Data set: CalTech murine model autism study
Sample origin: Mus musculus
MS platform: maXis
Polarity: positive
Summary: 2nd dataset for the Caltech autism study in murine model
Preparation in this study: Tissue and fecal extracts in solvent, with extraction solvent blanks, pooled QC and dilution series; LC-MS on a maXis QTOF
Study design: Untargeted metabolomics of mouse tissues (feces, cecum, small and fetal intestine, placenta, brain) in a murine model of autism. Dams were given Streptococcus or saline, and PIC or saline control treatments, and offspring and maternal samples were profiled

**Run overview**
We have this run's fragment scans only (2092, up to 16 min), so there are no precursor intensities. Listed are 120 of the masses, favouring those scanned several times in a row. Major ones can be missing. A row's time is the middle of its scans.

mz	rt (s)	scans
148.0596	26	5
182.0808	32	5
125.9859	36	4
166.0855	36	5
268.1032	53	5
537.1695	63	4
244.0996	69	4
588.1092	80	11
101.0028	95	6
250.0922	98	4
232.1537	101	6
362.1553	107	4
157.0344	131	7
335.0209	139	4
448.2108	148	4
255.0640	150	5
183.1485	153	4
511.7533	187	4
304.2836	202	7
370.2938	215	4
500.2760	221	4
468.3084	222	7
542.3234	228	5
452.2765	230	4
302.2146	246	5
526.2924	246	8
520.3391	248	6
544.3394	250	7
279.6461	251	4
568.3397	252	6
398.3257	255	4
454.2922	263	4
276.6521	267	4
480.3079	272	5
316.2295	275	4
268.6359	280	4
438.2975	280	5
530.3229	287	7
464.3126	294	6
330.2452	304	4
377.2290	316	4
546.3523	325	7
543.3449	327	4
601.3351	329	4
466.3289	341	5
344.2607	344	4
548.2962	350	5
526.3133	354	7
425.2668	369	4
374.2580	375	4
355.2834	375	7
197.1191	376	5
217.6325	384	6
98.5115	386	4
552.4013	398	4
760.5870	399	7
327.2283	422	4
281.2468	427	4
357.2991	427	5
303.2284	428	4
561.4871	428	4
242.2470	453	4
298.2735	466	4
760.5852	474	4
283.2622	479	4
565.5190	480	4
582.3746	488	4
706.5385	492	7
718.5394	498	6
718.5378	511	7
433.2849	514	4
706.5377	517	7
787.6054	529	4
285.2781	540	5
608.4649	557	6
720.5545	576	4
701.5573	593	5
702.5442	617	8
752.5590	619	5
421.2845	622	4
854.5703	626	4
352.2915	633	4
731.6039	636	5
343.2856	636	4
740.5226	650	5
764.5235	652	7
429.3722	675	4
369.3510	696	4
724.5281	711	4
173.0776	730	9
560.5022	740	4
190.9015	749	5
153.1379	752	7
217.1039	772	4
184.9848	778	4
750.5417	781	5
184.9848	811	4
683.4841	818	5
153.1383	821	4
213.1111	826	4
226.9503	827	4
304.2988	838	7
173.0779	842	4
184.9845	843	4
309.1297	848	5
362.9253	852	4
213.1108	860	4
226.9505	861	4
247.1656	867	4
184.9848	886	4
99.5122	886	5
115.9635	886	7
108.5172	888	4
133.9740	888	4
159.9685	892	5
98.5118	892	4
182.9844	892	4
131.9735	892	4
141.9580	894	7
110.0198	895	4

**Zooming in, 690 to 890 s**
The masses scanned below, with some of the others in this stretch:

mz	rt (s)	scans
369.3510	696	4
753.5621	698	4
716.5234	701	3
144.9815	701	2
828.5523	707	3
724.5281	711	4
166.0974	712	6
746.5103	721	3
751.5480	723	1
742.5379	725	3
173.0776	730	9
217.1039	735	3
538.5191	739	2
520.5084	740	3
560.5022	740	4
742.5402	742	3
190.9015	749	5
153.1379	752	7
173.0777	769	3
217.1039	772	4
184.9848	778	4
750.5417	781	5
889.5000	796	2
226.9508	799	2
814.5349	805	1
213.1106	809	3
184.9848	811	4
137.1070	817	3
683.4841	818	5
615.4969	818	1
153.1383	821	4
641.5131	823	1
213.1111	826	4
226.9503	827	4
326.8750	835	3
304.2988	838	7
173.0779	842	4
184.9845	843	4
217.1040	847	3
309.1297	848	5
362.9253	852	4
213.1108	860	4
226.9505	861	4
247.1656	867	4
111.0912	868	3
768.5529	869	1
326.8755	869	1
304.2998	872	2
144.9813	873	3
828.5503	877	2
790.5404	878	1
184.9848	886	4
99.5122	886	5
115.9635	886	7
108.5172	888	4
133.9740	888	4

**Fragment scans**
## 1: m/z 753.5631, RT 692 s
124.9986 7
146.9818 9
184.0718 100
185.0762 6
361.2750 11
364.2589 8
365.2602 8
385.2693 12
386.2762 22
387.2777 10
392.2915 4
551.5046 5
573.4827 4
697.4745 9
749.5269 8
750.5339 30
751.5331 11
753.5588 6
Ion formula probably C43H79NO7P+. The selected precursor is its M+1 isotope peak. Confidence 0.58.

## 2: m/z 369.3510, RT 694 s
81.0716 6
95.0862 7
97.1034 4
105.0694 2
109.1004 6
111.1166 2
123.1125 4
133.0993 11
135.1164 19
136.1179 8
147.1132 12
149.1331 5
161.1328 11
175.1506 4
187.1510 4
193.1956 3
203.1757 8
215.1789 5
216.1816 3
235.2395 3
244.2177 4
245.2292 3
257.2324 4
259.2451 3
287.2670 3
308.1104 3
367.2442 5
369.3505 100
Composition C27H45+; not identified further.

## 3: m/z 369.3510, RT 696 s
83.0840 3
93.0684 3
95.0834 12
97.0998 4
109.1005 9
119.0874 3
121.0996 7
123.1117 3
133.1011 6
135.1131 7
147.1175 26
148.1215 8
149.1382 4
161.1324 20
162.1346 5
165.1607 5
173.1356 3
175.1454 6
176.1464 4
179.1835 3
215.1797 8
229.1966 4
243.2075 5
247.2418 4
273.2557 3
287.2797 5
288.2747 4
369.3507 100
Composition C27H45+; not identified further.

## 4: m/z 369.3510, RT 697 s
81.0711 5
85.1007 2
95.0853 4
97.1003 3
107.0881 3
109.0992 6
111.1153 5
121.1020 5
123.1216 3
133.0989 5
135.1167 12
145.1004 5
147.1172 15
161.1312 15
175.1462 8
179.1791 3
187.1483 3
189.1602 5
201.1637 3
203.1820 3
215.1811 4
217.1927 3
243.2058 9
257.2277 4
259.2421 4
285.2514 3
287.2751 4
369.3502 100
Composition C27H45+; not identified further. This scan alone may not settle the call.

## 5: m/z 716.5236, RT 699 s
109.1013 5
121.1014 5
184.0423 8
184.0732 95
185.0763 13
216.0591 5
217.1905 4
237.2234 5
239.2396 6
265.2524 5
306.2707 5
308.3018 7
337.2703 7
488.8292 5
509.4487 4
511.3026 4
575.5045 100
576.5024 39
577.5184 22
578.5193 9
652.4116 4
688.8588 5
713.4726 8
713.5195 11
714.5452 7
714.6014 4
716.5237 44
Composition C39H75NO8P+; not identified further. Confidence 0.97. Likely class: Glycerophospholipids. This scan alone may not settle the call.
Annotated peaks:
  716.5237 C39H75NO8P+ (precursor)
  577.5184 C37H69O4+
  265.2524 C18H33O+
  184.0732 C5H15NO4P+
  121.1014 C9H13+
  109.1013 C8H13+

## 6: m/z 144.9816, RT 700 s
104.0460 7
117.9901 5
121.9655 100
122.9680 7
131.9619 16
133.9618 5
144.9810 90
Likely inorganic or metal-containing ion. Confidence 0.80.

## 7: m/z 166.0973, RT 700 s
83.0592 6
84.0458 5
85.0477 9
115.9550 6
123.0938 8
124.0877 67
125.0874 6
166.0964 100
Composition C8H12N3O+; not identified further. This scan alone may not settle the call.

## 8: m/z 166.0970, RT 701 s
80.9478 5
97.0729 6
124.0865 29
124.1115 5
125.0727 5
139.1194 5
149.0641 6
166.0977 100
Likely formula C8H11N3O ([M+H]+, ion C8H12N3O+).

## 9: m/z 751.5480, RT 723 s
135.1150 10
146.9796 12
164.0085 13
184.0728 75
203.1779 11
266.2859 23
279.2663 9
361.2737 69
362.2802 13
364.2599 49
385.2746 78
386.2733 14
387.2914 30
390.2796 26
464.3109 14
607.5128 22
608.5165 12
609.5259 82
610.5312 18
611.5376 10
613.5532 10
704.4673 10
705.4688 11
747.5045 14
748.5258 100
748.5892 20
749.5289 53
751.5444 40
Ion formula probably C43H77NO7P+. The selected precursor is its M+1 isotope peak.

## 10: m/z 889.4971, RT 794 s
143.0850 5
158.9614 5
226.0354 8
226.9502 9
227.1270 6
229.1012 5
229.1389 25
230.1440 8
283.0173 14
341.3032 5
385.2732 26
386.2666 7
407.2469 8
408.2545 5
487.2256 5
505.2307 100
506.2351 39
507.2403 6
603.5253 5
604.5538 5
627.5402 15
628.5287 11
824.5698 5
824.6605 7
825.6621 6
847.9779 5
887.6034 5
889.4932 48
Ion formula probably C50H75NaO10P+.
Annotated peaks:
  889.4932 C50H75NaO10P+ (precursor)
  487.2256 C34H31O3+
  385.2732 C25H37O3+
  341.3032 C21H41O3+
  283.0173 C6H13NaO9P+
  229.1389 C10H22NaO4+
  229.1012 C18H13+
  227.1270 C12H19O4+
  143.0850 C11H11+

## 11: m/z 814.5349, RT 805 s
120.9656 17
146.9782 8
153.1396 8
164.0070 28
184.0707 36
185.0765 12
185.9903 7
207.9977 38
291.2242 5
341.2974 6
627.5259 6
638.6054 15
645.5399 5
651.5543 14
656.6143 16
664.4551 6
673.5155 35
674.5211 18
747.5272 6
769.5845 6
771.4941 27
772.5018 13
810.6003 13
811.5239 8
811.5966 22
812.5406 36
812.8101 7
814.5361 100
Ion formula probably C45H78NNaO8P+.

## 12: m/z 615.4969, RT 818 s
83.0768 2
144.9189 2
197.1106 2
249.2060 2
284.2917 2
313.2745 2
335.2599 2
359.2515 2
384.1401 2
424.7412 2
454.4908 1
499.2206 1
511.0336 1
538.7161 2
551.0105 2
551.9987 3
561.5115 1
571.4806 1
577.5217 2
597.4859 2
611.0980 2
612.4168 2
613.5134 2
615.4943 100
Ion formula probably C39H67O5+.

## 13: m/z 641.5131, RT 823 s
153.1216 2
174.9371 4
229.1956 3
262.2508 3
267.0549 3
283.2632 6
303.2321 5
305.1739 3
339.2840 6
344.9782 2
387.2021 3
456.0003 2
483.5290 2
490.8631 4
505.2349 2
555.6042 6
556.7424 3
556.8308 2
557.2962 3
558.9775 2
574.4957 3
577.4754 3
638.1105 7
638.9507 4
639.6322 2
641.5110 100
Ion formula probably C41H69O5+.

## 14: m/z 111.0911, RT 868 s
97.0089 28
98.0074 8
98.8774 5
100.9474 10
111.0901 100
Ion formula probably C6H11N2+. This scan alone may not settle the call.

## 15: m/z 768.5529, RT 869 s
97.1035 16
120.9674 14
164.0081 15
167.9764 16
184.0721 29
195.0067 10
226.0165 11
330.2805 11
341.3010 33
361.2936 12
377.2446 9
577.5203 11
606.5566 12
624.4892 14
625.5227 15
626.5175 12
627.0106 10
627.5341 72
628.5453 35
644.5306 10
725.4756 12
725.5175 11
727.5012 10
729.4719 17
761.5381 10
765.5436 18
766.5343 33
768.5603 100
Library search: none. No formula scored well. Mass differences fit C2H8NO4P to 627.5341.

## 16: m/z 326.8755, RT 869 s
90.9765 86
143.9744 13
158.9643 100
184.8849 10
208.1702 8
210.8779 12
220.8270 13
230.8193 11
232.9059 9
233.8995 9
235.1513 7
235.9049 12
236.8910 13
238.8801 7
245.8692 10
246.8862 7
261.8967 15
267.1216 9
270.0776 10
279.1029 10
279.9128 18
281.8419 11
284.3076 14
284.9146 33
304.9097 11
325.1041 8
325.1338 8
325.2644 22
Likely inorganic or metal-containing ion. Confidence 0.65.

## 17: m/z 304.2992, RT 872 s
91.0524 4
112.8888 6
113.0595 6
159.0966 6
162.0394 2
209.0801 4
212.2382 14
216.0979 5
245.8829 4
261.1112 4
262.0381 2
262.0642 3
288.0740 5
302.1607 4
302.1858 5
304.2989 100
Ion formula probably C21H38N+.

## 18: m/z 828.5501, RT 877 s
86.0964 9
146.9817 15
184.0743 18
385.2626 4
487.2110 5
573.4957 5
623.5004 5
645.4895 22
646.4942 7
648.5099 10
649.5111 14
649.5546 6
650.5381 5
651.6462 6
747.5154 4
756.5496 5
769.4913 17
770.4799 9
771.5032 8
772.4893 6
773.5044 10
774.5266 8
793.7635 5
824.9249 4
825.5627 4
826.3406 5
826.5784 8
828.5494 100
Ion formula probably C46H80NNaO8P+.

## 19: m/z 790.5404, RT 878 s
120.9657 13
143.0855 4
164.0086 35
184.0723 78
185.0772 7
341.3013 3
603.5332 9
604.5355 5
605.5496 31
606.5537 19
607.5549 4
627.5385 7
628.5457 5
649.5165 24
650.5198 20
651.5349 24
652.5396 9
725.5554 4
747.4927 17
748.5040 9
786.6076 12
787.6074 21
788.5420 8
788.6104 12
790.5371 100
Ion formula probably C45H77NO8P+. Confidence 0.71. Likely class: Glycerophospholipids.
Annotated peaks:
  790.5371 C45H77NO8P+ (precursor)
  748.5040 C43H73O8P+•
  747.4927 C43H72O8P+ loss of C2H5N
  651.5349 C43H71O4+
  649.5165 C43H69O4+
  605.5496 C39H73O4+
  603.5332 C39H71O4+
  184.0723 C5H15NO4P+
  143.0855 C11H11+

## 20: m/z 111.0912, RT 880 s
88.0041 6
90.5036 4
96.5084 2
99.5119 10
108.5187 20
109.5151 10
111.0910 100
Ion formula probably C6H11N2+. This scan alone may not settle the call.

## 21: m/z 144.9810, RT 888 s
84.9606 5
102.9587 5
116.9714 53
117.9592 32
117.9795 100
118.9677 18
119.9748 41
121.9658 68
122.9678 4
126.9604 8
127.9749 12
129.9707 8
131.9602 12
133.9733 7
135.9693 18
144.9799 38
Likely inorganic or metal-containing ion. Confidence 0.80.

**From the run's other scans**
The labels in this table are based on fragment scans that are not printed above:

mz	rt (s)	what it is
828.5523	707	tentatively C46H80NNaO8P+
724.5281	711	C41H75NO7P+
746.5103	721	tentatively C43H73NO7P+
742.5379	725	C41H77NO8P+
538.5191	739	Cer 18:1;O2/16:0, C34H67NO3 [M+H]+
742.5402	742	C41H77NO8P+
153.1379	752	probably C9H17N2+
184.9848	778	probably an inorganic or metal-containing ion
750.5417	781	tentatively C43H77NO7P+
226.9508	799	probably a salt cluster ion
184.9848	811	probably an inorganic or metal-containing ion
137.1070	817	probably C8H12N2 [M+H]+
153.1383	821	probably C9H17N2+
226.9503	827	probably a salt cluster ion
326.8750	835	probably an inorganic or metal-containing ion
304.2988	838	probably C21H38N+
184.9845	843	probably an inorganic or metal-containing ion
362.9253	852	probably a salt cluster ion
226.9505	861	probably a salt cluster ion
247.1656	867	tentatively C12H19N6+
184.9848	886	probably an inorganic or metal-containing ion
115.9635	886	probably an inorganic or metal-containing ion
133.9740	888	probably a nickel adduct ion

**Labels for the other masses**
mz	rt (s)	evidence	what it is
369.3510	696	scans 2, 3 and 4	probably C27H45+
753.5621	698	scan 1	perhaps an isotope peak of C43H79NO7P+
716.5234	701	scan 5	probably C39H75NO8P+
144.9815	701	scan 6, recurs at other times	probably an inorganic or metal-containing ion (perhaps background, or a peak's tail)
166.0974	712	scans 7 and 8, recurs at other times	probably C8H11N3O [M+H]+ (perhaps background, or a peak's tail)
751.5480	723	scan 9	perhaps an isotope peak of C43H77NO7P+
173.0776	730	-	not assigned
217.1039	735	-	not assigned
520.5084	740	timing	probably [M+H-H2O]+ of the molecule that gives 538.5191 (Cer 18:1;O2/16:0)
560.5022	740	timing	probably [M+Na]+ of the molecule that gives 538.5191 (Cer 18:1;O2/16:0)
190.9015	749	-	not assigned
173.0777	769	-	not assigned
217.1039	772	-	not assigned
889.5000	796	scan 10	tentatively C50H75NaO10P+
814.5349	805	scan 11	tentatively C45H78NNaO8P+
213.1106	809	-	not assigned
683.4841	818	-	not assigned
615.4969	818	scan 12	tentatively C39H67O5+
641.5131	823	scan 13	tentatively C41H69O5+
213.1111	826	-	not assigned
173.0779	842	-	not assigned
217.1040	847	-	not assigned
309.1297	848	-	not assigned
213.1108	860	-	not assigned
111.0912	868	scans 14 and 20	tentatively C6H11N2+
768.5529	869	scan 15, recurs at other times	not assigned (perhaps background, or a peak's tail)
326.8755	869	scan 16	probably an inorganic or metal-containing ion
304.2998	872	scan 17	tentatively C21H38N+
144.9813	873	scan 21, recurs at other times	probably an inorganic or metal-containing ion (perhaps background, or a peak's tail)
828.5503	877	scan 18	tentatively C46H80NNaO8P+
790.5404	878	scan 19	tentatively C45H77NO8P+
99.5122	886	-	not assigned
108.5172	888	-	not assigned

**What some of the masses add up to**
- At 739 s, 3 masses probably come from one molecule, Cer 18:1;O2/16:0 (C34H67NO3): 538.5191 [M+H]+, 560.5022 [M+Na]+ and 520.5084 [M+H-H2O]+.